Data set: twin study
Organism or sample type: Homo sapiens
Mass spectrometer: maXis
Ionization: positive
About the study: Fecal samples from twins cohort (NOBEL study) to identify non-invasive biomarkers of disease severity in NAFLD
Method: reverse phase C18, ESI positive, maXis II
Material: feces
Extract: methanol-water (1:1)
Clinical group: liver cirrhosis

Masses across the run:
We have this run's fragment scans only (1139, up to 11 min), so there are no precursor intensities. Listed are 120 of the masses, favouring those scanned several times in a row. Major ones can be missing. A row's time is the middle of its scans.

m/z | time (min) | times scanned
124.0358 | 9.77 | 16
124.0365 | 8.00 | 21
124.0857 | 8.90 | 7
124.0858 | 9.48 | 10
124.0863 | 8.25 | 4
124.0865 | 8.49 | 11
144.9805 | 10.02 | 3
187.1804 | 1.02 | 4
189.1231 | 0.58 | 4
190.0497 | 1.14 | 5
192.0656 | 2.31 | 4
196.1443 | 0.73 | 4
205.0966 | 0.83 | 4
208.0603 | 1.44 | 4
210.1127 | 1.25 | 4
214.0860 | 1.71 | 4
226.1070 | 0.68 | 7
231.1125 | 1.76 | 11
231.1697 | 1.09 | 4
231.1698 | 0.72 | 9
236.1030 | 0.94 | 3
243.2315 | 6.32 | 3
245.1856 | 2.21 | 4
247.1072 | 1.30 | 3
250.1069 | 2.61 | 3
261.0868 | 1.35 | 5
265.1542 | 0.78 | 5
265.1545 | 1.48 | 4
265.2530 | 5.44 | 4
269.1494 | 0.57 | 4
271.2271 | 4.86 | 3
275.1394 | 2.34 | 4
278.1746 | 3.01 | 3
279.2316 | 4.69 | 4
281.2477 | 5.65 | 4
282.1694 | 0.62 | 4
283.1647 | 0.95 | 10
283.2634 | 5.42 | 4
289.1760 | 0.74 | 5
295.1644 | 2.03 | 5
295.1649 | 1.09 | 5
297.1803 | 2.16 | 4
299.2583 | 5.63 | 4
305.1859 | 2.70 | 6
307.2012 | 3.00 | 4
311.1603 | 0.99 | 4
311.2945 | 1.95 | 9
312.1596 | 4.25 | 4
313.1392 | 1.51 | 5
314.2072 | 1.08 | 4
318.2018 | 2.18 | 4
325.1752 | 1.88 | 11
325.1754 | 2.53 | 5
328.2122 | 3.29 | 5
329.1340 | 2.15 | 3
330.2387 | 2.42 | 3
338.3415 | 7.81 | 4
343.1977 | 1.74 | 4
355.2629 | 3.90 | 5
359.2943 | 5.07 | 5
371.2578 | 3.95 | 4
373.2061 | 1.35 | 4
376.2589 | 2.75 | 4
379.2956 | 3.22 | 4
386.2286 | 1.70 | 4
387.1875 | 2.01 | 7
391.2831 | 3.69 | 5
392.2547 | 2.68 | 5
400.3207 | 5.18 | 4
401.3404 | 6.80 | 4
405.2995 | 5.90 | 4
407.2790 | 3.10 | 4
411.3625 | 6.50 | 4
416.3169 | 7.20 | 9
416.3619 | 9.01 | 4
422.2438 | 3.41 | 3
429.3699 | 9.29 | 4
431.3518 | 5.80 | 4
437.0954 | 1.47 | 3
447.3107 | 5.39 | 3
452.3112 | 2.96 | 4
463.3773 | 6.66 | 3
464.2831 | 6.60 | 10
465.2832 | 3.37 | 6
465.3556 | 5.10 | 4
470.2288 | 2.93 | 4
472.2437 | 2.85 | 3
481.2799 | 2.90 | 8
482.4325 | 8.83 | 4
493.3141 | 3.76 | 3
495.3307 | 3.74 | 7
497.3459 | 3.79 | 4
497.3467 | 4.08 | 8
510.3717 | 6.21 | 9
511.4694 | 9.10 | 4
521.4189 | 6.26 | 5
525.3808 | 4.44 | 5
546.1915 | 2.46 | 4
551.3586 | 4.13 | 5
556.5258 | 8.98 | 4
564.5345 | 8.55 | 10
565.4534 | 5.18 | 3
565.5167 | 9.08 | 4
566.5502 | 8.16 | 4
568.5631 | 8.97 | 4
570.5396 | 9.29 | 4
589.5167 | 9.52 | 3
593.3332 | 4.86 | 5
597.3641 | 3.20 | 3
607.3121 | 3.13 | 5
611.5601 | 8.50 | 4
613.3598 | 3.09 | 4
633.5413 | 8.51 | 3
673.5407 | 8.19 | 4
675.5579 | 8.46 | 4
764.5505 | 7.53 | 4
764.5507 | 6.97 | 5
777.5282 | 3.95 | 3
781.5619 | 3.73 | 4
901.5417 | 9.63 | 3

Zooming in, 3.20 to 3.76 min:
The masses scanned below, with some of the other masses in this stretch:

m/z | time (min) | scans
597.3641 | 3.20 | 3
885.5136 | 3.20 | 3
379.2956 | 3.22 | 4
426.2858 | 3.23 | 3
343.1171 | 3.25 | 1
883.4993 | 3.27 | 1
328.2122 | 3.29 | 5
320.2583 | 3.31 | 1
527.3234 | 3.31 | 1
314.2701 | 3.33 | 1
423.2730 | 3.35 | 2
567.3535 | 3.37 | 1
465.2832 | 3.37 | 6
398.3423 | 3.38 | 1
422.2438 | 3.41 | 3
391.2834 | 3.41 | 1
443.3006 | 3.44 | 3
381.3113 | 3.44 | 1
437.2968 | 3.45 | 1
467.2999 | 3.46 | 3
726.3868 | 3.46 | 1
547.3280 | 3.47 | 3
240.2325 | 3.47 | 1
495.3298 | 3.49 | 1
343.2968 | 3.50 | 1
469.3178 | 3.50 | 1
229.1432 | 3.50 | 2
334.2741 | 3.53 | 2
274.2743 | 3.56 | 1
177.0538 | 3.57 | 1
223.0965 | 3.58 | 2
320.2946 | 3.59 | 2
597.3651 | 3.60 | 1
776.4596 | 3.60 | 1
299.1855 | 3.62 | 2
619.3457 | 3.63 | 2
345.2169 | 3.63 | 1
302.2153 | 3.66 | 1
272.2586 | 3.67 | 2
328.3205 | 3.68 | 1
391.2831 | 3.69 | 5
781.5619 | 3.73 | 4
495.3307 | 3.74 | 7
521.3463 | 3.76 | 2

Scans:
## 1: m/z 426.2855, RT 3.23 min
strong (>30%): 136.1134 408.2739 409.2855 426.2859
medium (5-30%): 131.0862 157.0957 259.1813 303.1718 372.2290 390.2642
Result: Losses from the precursor: H2O to 408.2739, 2 H2O to 390.2642.

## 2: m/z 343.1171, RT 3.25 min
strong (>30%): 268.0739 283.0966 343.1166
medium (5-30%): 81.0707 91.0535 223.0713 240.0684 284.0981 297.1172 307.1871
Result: Ion formula probably C19H19O6+. (p = 0.88).
Assigned peaks: m/z 81.0707 C6H9+; m/z 91.0535 C7H7+; m/z 283.0966 C17H15O4+ (C2H4O2 lost); m/z 343.1166 C19H19O6+ (precursor)

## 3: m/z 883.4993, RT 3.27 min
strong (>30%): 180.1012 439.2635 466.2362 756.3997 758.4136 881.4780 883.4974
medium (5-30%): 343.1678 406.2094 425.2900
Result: Unknown.

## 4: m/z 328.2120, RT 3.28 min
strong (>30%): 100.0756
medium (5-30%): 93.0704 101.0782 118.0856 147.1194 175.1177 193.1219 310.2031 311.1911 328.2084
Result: Ion formula probably C17H30NO5+. This spectrum alone may not be enough to confirm it. (p = 0.67).
Assigned peaks: m/z 93.0704 C7H9+; m/z 100.0756 C5H10NO+; m/z 118.0856 C5H12NO2+; m/z 193.1219 C12H17O2+ (C5H13NO3 lost); m/z 328.2084 C17H30NO5+ (precursor)

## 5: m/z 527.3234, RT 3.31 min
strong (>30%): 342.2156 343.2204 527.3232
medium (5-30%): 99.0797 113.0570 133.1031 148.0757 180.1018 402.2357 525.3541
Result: Unknown.

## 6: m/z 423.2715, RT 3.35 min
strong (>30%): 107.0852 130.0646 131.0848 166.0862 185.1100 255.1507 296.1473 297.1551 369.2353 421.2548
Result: Fragments with one fitting formula: 166.0862 C9H12NO2+, 131.0848 C10H11+, 130.0646 C9H8N+, 107.0852 C8H11+. Possible markers: 130.0646 (indole methylene).

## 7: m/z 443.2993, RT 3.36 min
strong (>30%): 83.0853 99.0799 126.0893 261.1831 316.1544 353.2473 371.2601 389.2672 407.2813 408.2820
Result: Ion formula probably C24H43O7+.

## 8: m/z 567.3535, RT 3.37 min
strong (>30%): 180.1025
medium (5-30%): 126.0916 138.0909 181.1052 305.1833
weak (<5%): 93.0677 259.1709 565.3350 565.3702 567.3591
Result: Fragments with one fitting formula: 138.0909 C8H12NO+, 126.0916 C7H12NO+.

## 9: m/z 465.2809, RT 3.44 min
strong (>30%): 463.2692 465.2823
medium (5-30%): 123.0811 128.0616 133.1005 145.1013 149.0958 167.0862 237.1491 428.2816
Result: Fragments with one fitting formula: 149.0958 C10H13O+, 145.1013 C11H13+, 133.1005 C10H13+.

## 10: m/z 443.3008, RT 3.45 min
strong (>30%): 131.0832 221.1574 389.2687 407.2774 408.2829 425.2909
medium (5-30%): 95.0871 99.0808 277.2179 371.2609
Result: Losses from the precursor: H2O to 425.2909, 3 H2O to 389.2687. Fragments with one fitting formula: 99.0808 C6H11O+.

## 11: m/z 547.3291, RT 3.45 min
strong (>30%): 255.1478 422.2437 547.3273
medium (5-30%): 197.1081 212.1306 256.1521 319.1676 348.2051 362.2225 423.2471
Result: C32H43N4O4+; most likely C32H42N4O4 as [M+H]+. No structure assigned. A better scan would help confirm this. (p = 0.74).
Assigned peaks: m/z 212.1306 C14H16N2+•; m/z 255.1478 C16H19N2O+; m/z 319.1676 C22H23O2+; m/z 348.2051 C22H26N3O+ (C10H17NO3 lost); m/z 362.2225 C23H28N3O+ (C9H15NO3 lost); m/z 422.2437 C25H32N3O3+ (C7H11NO lost); m/z 547.3273 C32H43N4O4+ (precursor)

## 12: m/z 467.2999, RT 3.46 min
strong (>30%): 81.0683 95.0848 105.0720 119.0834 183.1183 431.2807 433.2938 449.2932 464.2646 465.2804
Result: Fragments with one fitting formula: 95.0848 C7H11+.

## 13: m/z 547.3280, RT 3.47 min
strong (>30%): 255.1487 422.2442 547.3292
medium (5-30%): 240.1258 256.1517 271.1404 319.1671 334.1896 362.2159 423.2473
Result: C32H43N4O4+; most likely C32H42N4O4 as [M+H]+. No structure assigned. (p = 0.74).
Assigned peaks: m/z 240.1258 C15H16N2O+•; m/z 255.1487 C16H19N2O+; m/z 271.1404 C11H19N4O4+; m/z 319.1671 C20H21N3O+•; m/z 334.1896 C21H24N3O+; m/z 547.3292 C32H43N4O4+ (precursor)

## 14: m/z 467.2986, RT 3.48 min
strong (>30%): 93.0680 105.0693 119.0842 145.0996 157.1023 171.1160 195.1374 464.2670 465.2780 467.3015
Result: Ion formula probably C26H43O7+.

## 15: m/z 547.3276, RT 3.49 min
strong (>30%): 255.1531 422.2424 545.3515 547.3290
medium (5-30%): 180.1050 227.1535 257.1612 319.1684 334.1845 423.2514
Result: C32H43N4O4+; most likely C32H42N4O4 as [M+H]+. No structure assigned. A better scan would help confirm this. (p = 0.75).
Assigned peaks: m/z 227.1535 C15H19N2+; m/z 319.1684 C22H23O2+; m/z 422.2424 C25H32N3O3+ (C7H11NO lost); m/z 423.2514 C27H35O4+ (C5H8N4 lost); m/z 547.3290 C32H43N4O4+ (precursor)

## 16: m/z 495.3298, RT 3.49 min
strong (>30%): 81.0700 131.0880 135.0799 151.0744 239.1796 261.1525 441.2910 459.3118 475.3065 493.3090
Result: Ion formula probably C28H47O7+.

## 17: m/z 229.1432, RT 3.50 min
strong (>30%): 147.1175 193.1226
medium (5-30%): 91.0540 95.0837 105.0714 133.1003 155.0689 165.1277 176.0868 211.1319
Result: Ion formula probably C12H21O4+. A better scan would help confirm this. (p = 0.78).
Assigned peaks: m/z 91.0540 C7H7+; m/z 133.1003 C10H13+; m/z 165.1277 C11H17O+ (CH2O2 + H2O lost); m/z 193.1226 C12H17O2+ (2 H2O lost); m/z 211.1319 C12H19O3+ (H2O lost)

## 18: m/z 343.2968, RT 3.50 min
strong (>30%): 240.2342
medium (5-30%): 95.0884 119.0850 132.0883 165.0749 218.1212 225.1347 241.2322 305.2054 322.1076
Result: Fragments with one fitting formula: 119.0850 C9H11+.

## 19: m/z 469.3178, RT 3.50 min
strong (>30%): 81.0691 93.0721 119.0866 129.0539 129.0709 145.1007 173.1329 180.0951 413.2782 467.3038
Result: Fragments with one fitting formula: 145.1007 C11H13+, 81.0691 C6H9+.

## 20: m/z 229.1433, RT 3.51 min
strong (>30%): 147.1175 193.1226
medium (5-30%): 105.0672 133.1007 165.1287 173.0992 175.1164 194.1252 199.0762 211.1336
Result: Ion formula probably C12H21O4+. A better scan would help confirm this.

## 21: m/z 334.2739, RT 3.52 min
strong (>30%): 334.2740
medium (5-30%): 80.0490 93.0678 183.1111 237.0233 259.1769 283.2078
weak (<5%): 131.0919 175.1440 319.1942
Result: Ion formula probably C21H36NO2+.

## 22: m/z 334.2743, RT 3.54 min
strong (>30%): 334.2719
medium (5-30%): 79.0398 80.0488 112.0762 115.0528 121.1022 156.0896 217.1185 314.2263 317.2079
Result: Ion formula probably C21H36NO2+. A better scan would help confirm this.

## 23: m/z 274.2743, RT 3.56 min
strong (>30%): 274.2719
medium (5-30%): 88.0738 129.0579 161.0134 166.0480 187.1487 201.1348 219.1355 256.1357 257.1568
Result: The ion is C16H36NO2+. A better scan would help confirm this.

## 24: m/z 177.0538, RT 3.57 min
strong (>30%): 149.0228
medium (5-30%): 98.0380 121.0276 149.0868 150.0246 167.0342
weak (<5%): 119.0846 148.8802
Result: [M+H-H2O]+ of C10H10O4; best candidate, uncertain: Monoethyl phthalate, CCOC(=O)c1ccccc1C(=O)O. A better scan would help confirm this. (p = 0.55).
Assigned peaks: m/z 121.0276 C7H5O2+ (C3H4O lost); m/z 149.0228 C8H5O3+ (C2H4 lost)
Chance of each structure for C10H10O4 [M+H-H2O]+: Monoethyl phthalate, CCOC(=O)c1ccccc1C(=O)O, p=0.55; not listed, p=0.45

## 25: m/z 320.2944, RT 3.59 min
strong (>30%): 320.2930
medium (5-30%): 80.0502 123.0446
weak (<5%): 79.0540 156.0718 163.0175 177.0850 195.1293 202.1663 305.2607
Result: Ion formula probably C21H38NO+. A better scan would help confirm this.

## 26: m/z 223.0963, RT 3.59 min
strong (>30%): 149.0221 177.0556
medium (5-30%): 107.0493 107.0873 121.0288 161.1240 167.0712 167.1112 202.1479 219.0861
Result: [M+H]+ of C12H14O4; a weak lead is Diethyl phthalate, CCOC(=O)c1ccccc1C(=O)OCC or something close to it. (p = 0.57).
Assigned peaks: m/z 107.0493 C7H7O+ (C5H8O3 lost); m/z 121.0288 C7H5O2+ (C5H10O2 lost); m/z 149.0221 C8H5O3+ (C4H10O lost)
Chance of each structure for C12H14O4 [M+H]+: Diethyl phthalate, CCOC(=O)c1ccccc1C(=O)OCC, p=0.33; not listed, p=0.67

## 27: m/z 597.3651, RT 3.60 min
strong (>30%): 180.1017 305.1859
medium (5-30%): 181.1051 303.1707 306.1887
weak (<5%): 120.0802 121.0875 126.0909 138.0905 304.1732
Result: Likely Stercobilinogen, CCC1C(=O)NC(Cc2[nH]c(Cc3[nH]c(CC4NC(=O)C(C)C4CC)c(C)c3CCC(=O)O)c(CCC(=O)O)c2C)C1C (C33H48N4O6, [M+H]+). (p = 0.72).
Assigned peaks: m/z 180.1017 C10H14NO2+; m/z 303.1707 C17H23N2O3+; m/z 305.1859 C17H25N2O3+
Chance of each structure for C33H48N4O6 [M+H]+: Stercobilinogen, CCC1C(=O)NC(Cc2[nH]c(Cc3[nH]c(CC4NC(=O)C(C)C4CC)c(C)c3CCC(=O)O)c(CCC(=O)O)c2C)C1C, p=0.72; not listed, p=0.28

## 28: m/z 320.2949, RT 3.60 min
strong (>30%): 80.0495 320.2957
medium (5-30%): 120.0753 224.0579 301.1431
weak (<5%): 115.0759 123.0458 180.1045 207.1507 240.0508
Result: Ion formula probably C21H38NO+. A better scan would help confirm this.

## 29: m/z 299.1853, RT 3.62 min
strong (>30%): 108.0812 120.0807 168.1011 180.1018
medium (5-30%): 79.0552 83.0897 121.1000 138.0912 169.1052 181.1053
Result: Fragments with one fitting formula: 138.0912 C8H12NO+, 120.0807 C8H10N+. Possible markers: 120.0807 (phenylalanine immonium).

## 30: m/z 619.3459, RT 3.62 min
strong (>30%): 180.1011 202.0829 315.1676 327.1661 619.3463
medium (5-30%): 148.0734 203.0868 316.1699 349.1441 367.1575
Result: Appears at about the same time as scan 27, and the two masses fit one molecule, C33H48N4O6, as [M+H]+ there and [M+Na]+ here. Likely Stercobilinogen, CCC1C(=O)NC(Cc2[nH]c(Cc3[nH]c(CC4NC(=O)C(C)C4CC)c(C)c3CCC(=O)O)c(CCC(=O)O)c2C)C1C (C33H48N4O6, [M+Na]+). (p = 0.72).
Assigned peaks: m/z 148.0734 C7H11NNaO+; m/z 180.1011 C10H14NO2+; m/z 202.0829 C10H13NNaO2+; m/z 315.1676 C16H24N2NaO3+; m/z 367.1575 C14H24N4NaO6+; m/z 619.3463 C33H48N4NaO6+ (precursor)
Chance of each structure for C33H48N4O6 [M+Na]+: Stercobilinogen, CCC1C(=O)NC(Cc2[nH]c(Cc3[nH]c(CC4NC(=O)C(C)C4CC)c(C)c3CCC(=O)O)c(CCC(=O)O)c2C)C1C, p=0.72; not listed, p=0.28

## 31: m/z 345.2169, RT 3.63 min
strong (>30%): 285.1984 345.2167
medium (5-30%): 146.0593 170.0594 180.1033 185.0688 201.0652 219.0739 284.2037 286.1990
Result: Ion formula probably C20H29N2O3+. A better scan would help confirm this.

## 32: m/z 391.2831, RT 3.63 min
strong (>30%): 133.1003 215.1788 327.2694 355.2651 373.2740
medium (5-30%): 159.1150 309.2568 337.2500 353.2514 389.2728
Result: The ion is C24H39O4+. A better scan would help confirm this.

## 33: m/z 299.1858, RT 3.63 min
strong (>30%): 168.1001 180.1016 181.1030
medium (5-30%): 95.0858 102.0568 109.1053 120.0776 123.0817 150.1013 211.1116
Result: Fragments with one fitting formula: 95.0858 C7H11+.

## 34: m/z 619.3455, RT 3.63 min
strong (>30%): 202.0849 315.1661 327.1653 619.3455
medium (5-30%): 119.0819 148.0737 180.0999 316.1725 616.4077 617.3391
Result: Comes out with scan 27, and together they fit one molecule, C33H48N4O6, as [M+H]+ there and [M+Na]+ here. Likely Stercobilinogen, CCC1C(=O)NC(Cc2[nH]c(Cc3[nH]c(CC4NC(=O)C(C)C4CC)c(C)c3CCC(=O)O)c(CCC(=O)O)c2C)C1C (C33H48N4O6, [M+Na]+). A better scan would help confirm this. (p = 0.72).
Assigned peaks: m/z 202.0849 C12H12NO2+; m/z 316.1725 C13H27NNaO6+; m/z 327.1653 C14H23N4O5+; m/z 619.3455 C33H48N4NaO6+ (precursor)
Chance of each structure for C33H48N4O6 [M+Na]+: Stercobilinogen, CCC1C(=O)NC(Cc2[nH]c(Cc3[nH]c(CC4NC(=O)C(C)C4CC)c(C)c3CCC(=O)O)c(CCC(=O)O)c2C)C1C, p=0.72; not listed, p=0.28

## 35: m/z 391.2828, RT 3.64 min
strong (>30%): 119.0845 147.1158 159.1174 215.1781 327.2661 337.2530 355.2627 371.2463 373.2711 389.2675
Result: The ion is C24H39O4+.

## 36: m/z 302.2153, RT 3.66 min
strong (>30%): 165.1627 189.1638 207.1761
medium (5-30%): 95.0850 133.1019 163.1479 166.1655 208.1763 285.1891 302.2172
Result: Losses from the precursor: NH3 to 285.1891. Fragments with one fitting formula: 165.1627 C12H21+, 95.0850 C7H11+.

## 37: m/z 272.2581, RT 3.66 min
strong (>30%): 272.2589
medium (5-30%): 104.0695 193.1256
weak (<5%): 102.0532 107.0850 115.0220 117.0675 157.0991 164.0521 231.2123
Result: C16H34NO2+; most likely C16H33NO2 as [M+H]+. No structure assigned.

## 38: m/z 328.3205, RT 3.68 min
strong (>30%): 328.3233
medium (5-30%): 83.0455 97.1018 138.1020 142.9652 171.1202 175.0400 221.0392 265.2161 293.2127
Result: Unknown.

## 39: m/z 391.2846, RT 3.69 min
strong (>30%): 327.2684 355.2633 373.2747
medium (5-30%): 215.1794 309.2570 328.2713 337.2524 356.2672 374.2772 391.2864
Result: [M+H]+ of C24H38O4; best candidate, uncertain: 12-Ketolithocholic acid, CC(CCC(=O)O)C1CCC2C3CCC4CC(O)CCC4(C)C3CC(=O)C12C. (p = 0.59).
Assigned peaks: m/z 215.1794 C16H23+ (C8H16O4 lost); m/z 309.2570 C23H33+; m/z 327.2684 C23H35O+ (CH2O2 + H2O lost); m/z 337.2524 C24H33O+ (3 H2O lost); m/z 355.2633 C24H35O2+ (2 H2O lost); m/z 391.2864 C24H39O4+ (precursor)
Chance of each structure for C24H38O4 [M+H]+: 12-Ketolithocholic acid, CC(CCC(=O)O)C1CCC2C3CCC4CC(O)CCC4(C)C3CC(=O)C12C, p=0.59; CC(CCC(=O)O)C1CCC2C3CCC4CCCCC4(C)C3C(=O)C(O)C12C, p=0.07; 3beta-Hydroxy-11-oxo-5beta-cholan-24-oic Acid, CC(CCC(=O)O)C1CCC2C3CCC4CC(O)CCC4(C)C3C(=O)CC12C, p=0.04; 3a,7k-chenodeoxy-cholic-acid, CC(CCC(=O)O)C1CCC2C3C(=O)CC4CC(O)CCC4(C)C3CCC12C, p=0.04; 7beta-Hydroxy-12-oxo-5beta-cholan-24-oic Acid, CC(CCC(=O)O)C1CCC2C3C(O)CC4CCCCC4(C)C3CC(=O)C12C, p=0.04; not listed, p=0.22

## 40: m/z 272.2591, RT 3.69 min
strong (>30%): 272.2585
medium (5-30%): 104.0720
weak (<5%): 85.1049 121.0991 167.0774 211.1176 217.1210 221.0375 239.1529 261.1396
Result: The ion is C16H34NO2+. A better scan would help confirm this.

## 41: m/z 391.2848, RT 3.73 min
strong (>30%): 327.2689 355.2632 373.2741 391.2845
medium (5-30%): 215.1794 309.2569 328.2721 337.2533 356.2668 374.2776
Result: [M+H]+ of C24H38O4; best candidate, uncertain: 12-Ketolithocholic acid, CC(CCC(=O)O)C1CCC2C3CCC4CC(O)CCC4(C)C3CC(=O)C12C. (p = 0.59). Likely class: Steroids and steroid derivatives.
Assigned peaks: m/z 215.1794 C16H23+ (C8H16O4 lost); m/z 309.2569 C23H33+; m/z 355.2632 C24H35O2+ (2 H2O lost); m/z 373.2741 C24H37O3+ (H2O lost); m/z 391.2845 C24H39O4+ (precursor)
Chance of each structure for C24H38O4 [M+H]+: 12-Ketolithocholic acid, CC(CCC(=O)O)C1CCC2C3CCC4CC(O)CCC4(C)C3CC(=O)C12C, p=0.59; CC(CCC(=O)O)C1CCC2C3CCC4CCCCC4(C)C3C(=O)C(O)C12C, p=0.07; 3beta-Hydroxy-11-oxo-5beta-cholan-24-oic Acid, CC(CCC(=O)O)C1CCC2C3CCC4CC(O)CCC4(C)C3C(=O)CC12C, p=0.04; 3a,7k-chenodeoxy-cholic-acid, CC(CCC(=O)O)C1CCC2C3C(=O)CC4CC(O)CCC4(C)C3CCC12C, p=0.04; 7beta-Hydroxy-12-oxo-5beta-cholan-24-oic Acid, CC(CCC(=O)O)C1CCC2C3C(O)CC4CCCCC4(C)C3CC(=O)C12C, p=0.04; not listed, p=0.22

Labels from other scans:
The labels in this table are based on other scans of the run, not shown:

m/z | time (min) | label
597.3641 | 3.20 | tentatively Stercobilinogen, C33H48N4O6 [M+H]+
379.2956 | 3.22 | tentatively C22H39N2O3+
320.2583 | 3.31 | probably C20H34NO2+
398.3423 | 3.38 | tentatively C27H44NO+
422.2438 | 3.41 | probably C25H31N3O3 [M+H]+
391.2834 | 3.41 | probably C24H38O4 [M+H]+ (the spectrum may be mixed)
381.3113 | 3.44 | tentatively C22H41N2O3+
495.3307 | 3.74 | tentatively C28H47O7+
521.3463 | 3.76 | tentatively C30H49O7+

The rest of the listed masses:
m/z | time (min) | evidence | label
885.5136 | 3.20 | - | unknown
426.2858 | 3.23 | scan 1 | unknown
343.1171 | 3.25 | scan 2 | tentatively C19H19O6+
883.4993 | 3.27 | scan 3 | unknown
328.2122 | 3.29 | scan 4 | tentatively C17H30NO5+
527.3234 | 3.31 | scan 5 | unknown
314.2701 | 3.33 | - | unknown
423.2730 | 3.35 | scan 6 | unknown
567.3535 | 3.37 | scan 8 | unknown
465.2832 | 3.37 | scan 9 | unknown
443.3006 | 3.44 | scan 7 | tentatively C24H43O7+
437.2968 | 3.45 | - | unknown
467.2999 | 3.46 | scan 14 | tentatively C26H43O7+
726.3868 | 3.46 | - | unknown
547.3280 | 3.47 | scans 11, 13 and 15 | probably C32H42N4O4 [M+H]+
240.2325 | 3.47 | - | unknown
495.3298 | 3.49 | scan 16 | tentatively C28H47O7+
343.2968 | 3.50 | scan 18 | unknown
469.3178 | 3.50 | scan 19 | unknown
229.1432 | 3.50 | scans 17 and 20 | tentatively C12H21O4+
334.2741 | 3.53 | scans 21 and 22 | tentatively C21H36NO2+
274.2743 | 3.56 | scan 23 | probably C16H36NO2+
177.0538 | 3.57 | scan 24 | tentatively Monoethyl phthalate, C10H10O4 [M+H-H2O]+, usually a lab contaminant
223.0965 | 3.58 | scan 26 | tentatively Diethyl phthalate or an isomer, C12H14O4 [M+H]+, usually a lab contaminant
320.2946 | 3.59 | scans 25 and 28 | tentatively C21H38NO+
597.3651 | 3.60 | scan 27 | likely Stercobilinogen, C33H48N4O6 [M+H]+
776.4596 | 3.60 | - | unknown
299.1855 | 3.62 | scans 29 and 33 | unknown
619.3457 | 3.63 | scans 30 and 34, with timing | probably [M+Na]+ of the molecule that gives 597.3651 (likely Stercobilinogen)
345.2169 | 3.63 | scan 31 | tentatively C20H29N2O3+
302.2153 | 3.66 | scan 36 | unknown
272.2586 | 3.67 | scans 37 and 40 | probably C16H33NO2 [M+H]+
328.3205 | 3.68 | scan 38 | unknown
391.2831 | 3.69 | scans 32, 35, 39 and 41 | tentatively 12-Ketolithocholic acid, C24H38O4 [M+H]+
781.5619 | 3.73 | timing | probably [2M+H]+ of the molecule that gives 391.2831 (tentatively 12-Ketolithocholic acid)

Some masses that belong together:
- At 3.60 min, 2 masses probably come from one molecule, likely Stercobilinogen (C33H48N4O6): 597.3651 [M+H]+ and 619.3457 [M+Na]+.
- At 3.69 min, 2 masses probably come from one molecule, tentatively 12-Ketolithocholic acid (C24H38O4): 391.2831 [M+H]+ and 781.5619 [2M+H]+.